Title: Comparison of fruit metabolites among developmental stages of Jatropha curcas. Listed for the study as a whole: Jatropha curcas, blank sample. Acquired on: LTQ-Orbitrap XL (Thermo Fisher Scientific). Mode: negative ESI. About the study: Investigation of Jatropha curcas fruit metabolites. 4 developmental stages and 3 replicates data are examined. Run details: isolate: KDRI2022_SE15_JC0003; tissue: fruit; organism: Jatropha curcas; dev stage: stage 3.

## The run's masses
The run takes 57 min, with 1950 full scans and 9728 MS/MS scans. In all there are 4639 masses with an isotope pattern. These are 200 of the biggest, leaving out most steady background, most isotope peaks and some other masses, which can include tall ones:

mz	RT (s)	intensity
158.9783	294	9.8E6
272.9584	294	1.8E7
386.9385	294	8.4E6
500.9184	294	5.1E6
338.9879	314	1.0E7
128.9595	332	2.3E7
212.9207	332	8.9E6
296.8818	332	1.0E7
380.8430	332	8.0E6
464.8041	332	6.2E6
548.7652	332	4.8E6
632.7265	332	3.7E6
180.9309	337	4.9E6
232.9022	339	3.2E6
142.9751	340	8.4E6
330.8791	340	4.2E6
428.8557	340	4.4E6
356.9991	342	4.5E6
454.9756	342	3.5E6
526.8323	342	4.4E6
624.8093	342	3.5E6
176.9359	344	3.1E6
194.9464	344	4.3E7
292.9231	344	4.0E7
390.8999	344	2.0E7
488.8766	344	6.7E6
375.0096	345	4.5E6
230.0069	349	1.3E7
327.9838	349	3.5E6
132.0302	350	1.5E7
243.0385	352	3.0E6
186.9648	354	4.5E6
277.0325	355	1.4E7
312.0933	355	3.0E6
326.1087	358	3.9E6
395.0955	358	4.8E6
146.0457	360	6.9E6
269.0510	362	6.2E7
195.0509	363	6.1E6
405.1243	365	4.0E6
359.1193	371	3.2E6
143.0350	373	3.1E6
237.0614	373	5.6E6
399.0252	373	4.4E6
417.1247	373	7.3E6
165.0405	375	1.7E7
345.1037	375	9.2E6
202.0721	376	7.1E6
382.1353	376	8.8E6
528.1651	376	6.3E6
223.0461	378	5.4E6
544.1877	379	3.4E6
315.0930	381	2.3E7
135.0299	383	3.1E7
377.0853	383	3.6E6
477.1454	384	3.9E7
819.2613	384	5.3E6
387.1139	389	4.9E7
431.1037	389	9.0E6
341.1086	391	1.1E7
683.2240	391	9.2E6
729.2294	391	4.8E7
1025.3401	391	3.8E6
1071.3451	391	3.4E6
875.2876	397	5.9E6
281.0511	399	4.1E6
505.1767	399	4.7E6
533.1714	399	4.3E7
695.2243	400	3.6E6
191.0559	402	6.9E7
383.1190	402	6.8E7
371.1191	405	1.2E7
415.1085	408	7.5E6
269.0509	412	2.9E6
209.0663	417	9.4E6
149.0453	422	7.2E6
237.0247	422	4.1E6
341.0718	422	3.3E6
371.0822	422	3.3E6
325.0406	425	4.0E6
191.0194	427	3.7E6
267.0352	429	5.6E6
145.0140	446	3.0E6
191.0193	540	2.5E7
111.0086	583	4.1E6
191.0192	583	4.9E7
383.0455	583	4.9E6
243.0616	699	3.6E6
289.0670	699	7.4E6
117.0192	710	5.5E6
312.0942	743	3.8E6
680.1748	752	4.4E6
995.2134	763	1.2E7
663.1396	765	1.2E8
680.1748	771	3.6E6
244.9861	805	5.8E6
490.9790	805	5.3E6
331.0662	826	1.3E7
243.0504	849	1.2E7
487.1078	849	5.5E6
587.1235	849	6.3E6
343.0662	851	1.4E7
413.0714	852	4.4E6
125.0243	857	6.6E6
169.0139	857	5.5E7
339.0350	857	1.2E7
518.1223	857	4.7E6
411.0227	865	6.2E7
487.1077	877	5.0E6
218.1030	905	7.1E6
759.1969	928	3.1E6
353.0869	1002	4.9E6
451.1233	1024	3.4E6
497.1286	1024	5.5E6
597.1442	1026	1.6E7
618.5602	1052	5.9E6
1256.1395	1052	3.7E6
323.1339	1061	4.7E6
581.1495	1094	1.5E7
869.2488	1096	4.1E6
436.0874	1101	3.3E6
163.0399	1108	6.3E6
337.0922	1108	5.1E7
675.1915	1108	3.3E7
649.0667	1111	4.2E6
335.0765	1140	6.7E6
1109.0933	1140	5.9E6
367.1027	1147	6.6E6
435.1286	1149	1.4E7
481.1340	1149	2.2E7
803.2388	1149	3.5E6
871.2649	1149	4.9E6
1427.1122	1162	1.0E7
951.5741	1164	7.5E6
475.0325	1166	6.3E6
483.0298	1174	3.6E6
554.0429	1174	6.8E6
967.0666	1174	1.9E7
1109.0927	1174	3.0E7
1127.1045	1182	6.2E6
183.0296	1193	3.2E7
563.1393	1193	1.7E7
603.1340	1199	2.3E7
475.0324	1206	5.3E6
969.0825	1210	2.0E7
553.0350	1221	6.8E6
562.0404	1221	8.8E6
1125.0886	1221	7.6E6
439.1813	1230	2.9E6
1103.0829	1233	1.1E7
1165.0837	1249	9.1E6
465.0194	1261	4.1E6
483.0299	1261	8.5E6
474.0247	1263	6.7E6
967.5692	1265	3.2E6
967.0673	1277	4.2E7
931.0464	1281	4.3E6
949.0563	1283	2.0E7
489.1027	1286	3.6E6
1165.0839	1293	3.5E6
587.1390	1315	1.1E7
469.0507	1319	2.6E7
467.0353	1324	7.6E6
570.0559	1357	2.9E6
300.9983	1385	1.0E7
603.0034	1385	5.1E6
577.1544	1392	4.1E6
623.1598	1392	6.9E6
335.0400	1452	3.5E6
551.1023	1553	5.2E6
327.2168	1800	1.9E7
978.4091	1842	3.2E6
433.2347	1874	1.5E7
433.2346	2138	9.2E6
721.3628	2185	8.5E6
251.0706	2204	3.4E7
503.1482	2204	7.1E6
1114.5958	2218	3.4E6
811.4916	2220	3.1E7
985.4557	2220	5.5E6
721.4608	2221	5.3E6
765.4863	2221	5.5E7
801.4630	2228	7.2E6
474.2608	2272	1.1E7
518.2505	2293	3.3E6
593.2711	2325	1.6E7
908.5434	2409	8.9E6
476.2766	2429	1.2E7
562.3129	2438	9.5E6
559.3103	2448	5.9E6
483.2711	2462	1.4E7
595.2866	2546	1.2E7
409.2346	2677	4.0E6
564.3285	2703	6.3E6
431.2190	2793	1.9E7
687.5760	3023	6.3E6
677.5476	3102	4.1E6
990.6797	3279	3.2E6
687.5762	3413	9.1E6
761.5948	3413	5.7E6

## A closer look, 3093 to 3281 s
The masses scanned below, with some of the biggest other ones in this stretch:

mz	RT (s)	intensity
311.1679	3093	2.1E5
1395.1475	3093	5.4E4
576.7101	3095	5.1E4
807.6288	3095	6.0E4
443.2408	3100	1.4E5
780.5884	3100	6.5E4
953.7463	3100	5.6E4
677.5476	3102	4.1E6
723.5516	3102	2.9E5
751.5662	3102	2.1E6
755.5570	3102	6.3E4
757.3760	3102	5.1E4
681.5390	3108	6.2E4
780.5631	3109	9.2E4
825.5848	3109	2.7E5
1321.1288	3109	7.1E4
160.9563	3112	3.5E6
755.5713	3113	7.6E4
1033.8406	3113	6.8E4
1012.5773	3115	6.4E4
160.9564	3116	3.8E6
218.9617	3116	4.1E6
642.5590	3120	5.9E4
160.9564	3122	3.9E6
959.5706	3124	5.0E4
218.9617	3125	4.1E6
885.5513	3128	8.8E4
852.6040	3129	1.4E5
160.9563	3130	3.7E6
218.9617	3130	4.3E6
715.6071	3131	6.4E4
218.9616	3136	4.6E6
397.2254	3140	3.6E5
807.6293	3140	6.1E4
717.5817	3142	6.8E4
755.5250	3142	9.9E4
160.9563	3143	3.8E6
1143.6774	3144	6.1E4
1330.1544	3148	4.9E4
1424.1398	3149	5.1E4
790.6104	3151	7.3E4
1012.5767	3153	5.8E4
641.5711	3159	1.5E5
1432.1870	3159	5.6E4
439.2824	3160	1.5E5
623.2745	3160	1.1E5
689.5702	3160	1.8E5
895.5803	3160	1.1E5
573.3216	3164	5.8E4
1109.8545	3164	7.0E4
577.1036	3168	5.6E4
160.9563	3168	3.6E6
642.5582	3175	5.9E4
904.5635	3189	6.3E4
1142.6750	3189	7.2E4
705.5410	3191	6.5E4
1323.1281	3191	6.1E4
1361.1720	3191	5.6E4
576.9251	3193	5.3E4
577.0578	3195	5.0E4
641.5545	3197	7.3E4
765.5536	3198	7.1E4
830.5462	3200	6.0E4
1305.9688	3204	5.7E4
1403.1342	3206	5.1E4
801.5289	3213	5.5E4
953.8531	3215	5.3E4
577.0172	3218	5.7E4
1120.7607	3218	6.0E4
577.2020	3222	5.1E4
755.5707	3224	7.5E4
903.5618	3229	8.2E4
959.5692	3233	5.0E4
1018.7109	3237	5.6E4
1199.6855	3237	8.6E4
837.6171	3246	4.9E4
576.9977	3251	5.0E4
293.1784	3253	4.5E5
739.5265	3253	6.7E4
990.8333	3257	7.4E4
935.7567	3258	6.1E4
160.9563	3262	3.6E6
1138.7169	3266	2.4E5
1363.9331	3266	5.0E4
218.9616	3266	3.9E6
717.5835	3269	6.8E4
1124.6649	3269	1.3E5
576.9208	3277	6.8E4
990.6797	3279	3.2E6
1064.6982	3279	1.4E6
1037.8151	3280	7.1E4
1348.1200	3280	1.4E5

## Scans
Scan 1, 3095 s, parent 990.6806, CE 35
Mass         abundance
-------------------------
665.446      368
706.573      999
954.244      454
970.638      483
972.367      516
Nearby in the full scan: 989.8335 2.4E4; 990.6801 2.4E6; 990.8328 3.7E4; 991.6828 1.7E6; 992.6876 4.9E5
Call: Best ion formula, uncertain: C56H97NO11P-. Much of the strong signal is not assigned to this ion.

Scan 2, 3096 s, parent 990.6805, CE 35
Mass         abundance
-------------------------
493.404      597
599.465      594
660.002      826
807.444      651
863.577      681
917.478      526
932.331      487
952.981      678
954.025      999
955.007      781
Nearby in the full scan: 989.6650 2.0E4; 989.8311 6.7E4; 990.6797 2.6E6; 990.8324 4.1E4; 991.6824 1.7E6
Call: Best ion formula, uncertain: C56H97NO11P-. Much of the strong signal is not assigned to this ion.

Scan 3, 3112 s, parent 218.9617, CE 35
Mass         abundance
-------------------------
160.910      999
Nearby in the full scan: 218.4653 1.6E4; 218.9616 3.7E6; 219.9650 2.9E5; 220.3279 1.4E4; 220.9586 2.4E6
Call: Best ion formula, uncertain: C8H5Cl2O3-. This scan alone may not settle the call. Much of the strong signal is not assigned to this ion.

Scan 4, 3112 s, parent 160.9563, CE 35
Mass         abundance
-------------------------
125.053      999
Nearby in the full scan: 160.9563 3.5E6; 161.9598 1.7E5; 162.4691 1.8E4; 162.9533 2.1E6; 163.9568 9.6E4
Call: Best ion formula, uncertain: C6H3Cl2O-. Possibly formed in the source. Much of the strong signal is not assigned to this ion.

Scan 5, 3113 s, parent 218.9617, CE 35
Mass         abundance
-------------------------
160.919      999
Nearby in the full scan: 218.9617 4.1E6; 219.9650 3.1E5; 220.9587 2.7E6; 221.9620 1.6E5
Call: The ion is C8H5Cl2O3-. This scan alone may not settle the call. Much of the strong signal is not assigned to this ion.

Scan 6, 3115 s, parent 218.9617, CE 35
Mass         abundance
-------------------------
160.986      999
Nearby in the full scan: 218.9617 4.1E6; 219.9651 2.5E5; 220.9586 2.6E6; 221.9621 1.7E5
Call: Best ion formula, uncertain: C8H5Cl2O3-. Much of the strong signal is not assigned to this ion.

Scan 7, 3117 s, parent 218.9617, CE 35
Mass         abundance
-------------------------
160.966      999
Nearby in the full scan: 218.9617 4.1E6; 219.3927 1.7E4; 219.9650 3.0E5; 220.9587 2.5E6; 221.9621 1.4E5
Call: Best ion formula, uncertain: C8H5Cl2O3-. Much of the strong signal is not assigned to this ion.

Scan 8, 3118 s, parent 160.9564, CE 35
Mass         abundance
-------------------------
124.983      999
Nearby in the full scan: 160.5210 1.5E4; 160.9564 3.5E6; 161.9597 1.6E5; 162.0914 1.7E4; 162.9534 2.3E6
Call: The ion is C6H3Cl2O-. Possibly formed in the source. Much of the strong signal is not assigned to this ion.

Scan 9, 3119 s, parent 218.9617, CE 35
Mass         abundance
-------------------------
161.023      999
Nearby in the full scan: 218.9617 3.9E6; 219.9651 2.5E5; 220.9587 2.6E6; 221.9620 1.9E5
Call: Best ion formula, uncertain: C8H5Cl2O3-. This scan alone may not settle the call. Much of the strong signal is not assigned to this ion.

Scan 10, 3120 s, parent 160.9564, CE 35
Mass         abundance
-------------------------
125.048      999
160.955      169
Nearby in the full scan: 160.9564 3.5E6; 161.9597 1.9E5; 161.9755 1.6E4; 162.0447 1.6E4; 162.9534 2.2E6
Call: Best ion formula, uncertain: C6H3Cl2O-. Possibly formed in the source. Much of the strong signal is not assigned to this ion.

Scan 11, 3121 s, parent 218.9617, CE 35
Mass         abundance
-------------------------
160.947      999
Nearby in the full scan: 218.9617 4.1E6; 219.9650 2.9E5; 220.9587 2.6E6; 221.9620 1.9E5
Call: The ion is C8H5Cl2O3-. This scan alone may not settle the call. Much of the strong signal is not assigned to this ion.

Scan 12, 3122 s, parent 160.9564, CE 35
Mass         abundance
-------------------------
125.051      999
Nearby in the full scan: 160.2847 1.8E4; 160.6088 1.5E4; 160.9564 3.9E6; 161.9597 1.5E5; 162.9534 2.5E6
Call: Best ion formula, uncertain: C6H3Cl2O-. Possibly formed in the source. Much of the strong signal is not assigned to this ion.

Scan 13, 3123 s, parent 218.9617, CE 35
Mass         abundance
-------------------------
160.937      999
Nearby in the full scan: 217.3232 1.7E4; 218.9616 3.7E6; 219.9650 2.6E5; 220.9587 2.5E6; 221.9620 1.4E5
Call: Best ion formula, uncertain: C8H5Cl2O3-. Much of the strong signal is not assigned to this ion.

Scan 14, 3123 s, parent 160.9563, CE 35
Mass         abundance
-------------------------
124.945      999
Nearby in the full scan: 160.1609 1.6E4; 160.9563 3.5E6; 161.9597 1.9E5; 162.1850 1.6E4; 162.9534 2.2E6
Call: Best ion formula, uncertain: C6H3Cl2O-. Possibly formed in the source. Much of the strong signal is not assigned to this ion.

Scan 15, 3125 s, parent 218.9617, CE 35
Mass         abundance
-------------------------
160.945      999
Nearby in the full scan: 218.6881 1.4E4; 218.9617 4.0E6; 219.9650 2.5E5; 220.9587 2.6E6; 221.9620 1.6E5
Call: Best ion formula, uncertain: C8H5Cl2O3-. This scan alone may not settle the call. Much of the strong signal is not assigned to this ion.

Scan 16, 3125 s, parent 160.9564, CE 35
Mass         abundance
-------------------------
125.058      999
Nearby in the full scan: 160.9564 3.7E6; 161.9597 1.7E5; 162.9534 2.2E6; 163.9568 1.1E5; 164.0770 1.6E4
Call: Best ion formula, uncertain: C6H3Cl2O-. Possibly formed in the source. Much of the strong signal is not assigned to this ion.

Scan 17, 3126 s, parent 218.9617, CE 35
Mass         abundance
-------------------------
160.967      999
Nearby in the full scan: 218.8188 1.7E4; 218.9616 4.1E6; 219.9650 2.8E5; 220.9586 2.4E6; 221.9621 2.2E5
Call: The ion is C8H5Cl2O3-. This scan alone may not settle the call. Much of the strong signal is not assigned to this ion.

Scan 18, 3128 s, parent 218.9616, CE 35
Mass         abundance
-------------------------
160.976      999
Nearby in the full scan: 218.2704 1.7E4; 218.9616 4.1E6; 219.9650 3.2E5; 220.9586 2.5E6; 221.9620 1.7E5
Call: Best ion formula, uncertain: C8H5Cl2O3-. This scan alone may not settle the call. Much of the strong signal is not assigned to this ion.

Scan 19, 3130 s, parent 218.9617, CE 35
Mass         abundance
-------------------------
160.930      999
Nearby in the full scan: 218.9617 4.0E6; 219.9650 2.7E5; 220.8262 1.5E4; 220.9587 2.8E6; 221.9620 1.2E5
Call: Best ion formula, uncertain: C8H5Cl2O3-. This scan alone may not settle the call. Much of the strong signal is not assigned to this ion.

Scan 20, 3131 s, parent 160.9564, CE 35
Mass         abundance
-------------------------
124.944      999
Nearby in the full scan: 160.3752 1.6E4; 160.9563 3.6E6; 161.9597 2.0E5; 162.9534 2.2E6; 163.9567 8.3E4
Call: Best ion formula, uncertain: C6H3Cl2O-. Possibly formed in the source. Much of the strong signal is not assigned to this ion.

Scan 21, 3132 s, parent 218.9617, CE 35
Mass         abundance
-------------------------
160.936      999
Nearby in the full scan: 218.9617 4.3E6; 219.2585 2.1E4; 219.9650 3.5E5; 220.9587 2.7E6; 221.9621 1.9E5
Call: Best ion formula, uncertain: C8H5Cl2O3-. Much of the strong signal is not assigned to this ion.

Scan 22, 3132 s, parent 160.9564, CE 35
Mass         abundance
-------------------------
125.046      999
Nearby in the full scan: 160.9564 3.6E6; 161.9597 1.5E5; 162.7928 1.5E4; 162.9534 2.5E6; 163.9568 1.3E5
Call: Best ion formula, uncertain: C6H3Cl2O-. Possibly formed in the source. Much of the strong signal is not assigned to this ion.

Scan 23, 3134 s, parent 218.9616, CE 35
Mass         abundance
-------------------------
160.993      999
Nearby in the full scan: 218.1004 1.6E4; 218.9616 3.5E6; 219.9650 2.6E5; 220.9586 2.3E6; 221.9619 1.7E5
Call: Best ion formula, uncertain: C8H5Cl2O3-. This scan alone may not settle the call. Much of the strong signal is not assigned to this ion.

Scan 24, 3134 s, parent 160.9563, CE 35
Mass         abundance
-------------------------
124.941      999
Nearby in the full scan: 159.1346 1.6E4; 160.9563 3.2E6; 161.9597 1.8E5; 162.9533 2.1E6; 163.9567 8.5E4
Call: The ion is C6H3Cl2O-. Possibly formed in the source. Much of the strong signal is not assigned to this ion.

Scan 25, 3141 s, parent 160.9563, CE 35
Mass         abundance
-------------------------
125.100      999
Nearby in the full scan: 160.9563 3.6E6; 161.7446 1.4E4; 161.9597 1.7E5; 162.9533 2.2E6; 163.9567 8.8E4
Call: Best ion formula, uncertain: C6H3Cl2O-. Possibly formed in the source. Much of the strong signal is not assigned to this ion.

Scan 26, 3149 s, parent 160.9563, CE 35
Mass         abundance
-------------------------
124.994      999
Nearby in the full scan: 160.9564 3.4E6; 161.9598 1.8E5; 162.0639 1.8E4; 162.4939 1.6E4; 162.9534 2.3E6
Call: Best ion formula, uncertain: C6H3Cl2O-. Possibly formed in the source. Much of the strong signal is not assigned to this ion.

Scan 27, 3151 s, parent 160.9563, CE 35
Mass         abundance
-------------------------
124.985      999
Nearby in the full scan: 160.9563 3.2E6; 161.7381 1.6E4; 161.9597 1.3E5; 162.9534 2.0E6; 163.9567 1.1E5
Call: Best ion formula, uncertain: C6H3Cl2O-. Possibly formed in the source. Much of the strong signal is not assigned to this ion.

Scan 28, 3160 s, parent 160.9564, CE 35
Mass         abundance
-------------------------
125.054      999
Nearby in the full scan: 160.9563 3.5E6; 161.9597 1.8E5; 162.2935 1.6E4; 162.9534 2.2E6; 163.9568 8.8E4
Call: Best ion formula, uncertain: C6H3Cl2O-. Possibly formed in the source. Much of the strong signal is not assigned to this ion.

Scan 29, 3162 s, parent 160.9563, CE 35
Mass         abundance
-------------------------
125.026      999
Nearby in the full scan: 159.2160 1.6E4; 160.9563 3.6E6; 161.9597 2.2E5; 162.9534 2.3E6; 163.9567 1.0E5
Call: The ion is C6H3Cl2O-. Possibly formed in the source. Much of the strong signal is not assigned to this ion.

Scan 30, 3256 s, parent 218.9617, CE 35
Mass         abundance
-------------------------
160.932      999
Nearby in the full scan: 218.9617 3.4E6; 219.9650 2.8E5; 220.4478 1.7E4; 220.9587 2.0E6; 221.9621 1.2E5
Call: Best ion formula, uncertain: C8H5Cl2O3-. Much of the strong signal is not assigned to this ion.

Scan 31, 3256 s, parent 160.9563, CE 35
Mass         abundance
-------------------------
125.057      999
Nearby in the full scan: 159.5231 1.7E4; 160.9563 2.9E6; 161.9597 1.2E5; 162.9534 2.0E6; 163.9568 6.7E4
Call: Best ion formula, uncertain: C6H3Cl2O-. Possibly formed in the source. Much of the strong signal is not assigned to this ion.

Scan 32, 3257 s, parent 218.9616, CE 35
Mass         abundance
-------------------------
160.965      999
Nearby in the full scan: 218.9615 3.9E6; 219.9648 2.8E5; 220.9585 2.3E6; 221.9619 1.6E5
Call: Best ion formula, uncertain: C8H5Cl2O3-. Much of the strong signal is not assigned to this ion.

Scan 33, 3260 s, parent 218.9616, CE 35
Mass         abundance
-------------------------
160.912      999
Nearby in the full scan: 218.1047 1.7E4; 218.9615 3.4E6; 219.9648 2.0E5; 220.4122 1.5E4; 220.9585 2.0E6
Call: Best ion formula, uncertain: C8H5Cl2O3-. This scan alone may not settle the call. Much of the strong signal is not assigned to this ion.

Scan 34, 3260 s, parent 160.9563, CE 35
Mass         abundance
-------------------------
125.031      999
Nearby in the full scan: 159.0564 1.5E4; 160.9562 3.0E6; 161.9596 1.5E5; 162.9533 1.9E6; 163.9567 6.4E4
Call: Best ion formula, uncertain: C6H3Cl2O-. Possibly formed in the source. Much of the strong signal is not assigned to this ion.

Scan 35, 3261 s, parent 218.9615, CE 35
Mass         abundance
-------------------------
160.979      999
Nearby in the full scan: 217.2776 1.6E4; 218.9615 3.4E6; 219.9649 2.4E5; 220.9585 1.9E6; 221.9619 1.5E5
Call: Best ion formula, uncertain: C8H5Cl2O3-. This scan alone may not settle the call. Much of the strong signal is not assigned to this ion.

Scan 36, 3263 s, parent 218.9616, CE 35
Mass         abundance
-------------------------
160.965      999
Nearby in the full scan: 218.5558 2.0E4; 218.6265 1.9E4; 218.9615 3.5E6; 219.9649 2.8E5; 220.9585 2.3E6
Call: Best ion formula, uncertain: C8H5Cl2O3-. Much of the strong signal is not assigned to this ion.

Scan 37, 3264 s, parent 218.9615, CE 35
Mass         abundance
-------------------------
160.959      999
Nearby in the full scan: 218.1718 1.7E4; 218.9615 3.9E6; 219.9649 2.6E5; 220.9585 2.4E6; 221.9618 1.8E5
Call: The ion is C8H5Cl2O3-. Much of the strong signal is not assigned to this ion.

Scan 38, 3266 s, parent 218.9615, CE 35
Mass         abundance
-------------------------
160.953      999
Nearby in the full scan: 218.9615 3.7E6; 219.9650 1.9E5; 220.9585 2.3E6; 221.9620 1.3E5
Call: Best ion formula, uncertain: C8H5Cl2O3-. Much of the strong signal is not assigned to this ion.

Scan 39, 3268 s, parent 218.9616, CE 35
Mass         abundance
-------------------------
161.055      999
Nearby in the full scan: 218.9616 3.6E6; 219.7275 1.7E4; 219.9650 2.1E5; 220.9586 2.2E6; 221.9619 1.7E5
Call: Best ion formula, uncertain: C8H5Cl2O3-. This scan alone may not settle the call. Much of the strong signal is not assigned to this ion.

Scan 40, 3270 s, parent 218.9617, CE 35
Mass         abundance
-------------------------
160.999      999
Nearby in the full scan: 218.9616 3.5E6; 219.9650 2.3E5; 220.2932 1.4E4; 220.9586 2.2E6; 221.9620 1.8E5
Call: Best ion formula, uncertain: C8H5Cl2O3-. This scan alone may not settle the call. Much of the strong signal is not assigned to this ion.

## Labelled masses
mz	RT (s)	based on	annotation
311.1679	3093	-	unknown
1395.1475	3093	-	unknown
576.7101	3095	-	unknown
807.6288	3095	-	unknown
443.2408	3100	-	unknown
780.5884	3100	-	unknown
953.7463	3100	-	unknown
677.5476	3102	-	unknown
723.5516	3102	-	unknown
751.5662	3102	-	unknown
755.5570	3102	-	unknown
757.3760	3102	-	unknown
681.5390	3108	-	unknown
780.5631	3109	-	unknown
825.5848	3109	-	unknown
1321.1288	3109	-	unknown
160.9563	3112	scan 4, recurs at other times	tentatively C6H3Cl2O- (the spectrum may be mixed) (perhaps background, or a peak's tail)
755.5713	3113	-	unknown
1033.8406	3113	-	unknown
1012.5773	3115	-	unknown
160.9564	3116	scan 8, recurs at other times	probably C6H3Cl2O- (the spectrum may be mixed) (perhaps background, or a peak's tail)
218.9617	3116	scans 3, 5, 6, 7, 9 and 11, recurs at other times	tentatively C8H5Cl2O3- (the spectrum may be mixed) (perhaps background, or a peak's tail)
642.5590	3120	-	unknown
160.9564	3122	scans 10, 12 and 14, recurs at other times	tentatively C6H3Cl2O- (the spectrum may be mixed) (perhaps background, or a peak's tail)
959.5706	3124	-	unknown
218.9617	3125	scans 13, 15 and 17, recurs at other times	tentatively C8H5Cl2O3- (the spectrum may be mixed) (perhaps background, or a peak's tail)
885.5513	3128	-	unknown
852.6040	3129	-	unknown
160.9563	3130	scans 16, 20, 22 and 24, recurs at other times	tentatively C6H3Cl2O- (the spectrum may be mixed) (perhaps background, or a peak's tail)
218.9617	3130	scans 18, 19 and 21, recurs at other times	tentatively C8H5Cl2O3- (the spectrum may be mixed) (perhaps background, or a peak's tail)
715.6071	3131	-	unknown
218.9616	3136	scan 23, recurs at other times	tentatively C8H5Cl2O3- (the spectrum may be mixed) (perhaps background, or a peak's tail)
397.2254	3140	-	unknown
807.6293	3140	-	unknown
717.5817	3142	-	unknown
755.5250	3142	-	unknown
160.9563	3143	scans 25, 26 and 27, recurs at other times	tentatively C6H3Cl2O- (the spectrum may be mixed) (perhaps background, or a peak's tail)
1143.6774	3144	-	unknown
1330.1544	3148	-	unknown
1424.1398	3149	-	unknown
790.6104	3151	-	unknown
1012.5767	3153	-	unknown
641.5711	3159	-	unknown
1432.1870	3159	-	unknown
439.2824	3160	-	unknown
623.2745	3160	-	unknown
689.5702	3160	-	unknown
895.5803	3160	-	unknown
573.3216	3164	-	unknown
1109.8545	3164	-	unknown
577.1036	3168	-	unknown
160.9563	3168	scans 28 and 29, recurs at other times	tentatively C6H3Cl2O- (the spectrum may be mixed) (perhaps background, or a peak's tail)
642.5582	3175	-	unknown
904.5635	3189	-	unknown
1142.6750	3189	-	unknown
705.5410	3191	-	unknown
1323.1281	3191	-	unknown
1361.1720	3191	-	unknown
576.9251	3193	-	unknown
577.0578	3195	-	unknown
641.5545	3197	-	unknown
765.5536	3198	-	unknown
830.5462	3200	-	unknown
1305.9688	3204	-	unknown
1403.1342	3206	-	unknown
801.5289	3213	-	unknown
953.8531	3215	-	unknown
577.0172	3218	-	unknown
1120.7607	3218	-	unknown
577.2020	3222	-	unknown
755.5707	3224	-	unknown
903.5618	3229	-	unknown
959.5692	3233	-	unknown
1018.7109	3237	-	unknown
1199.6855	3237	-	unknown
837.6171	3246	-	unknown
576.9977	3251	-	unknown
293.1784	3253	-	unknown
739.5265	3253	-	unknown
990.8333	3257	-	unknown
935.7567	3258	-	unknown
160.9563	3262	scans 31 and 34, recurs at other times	tentatively C6H3Cl2O- (the spectrum may be mixed) (perhaps background, or a peak's tail)
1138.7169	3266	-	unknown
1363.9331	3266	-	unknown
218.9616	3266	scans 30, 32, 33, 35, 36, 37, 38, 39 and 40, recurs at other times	tentatively C8H5Cl2O3- (the spectrum may be mixed) (perhaps background, or a peak's tail)
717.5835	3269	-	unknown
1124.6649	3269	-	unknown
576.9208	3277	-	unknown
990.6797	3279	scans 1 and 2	tentatively C56H97NO11P- (the spectrum may be mixed)
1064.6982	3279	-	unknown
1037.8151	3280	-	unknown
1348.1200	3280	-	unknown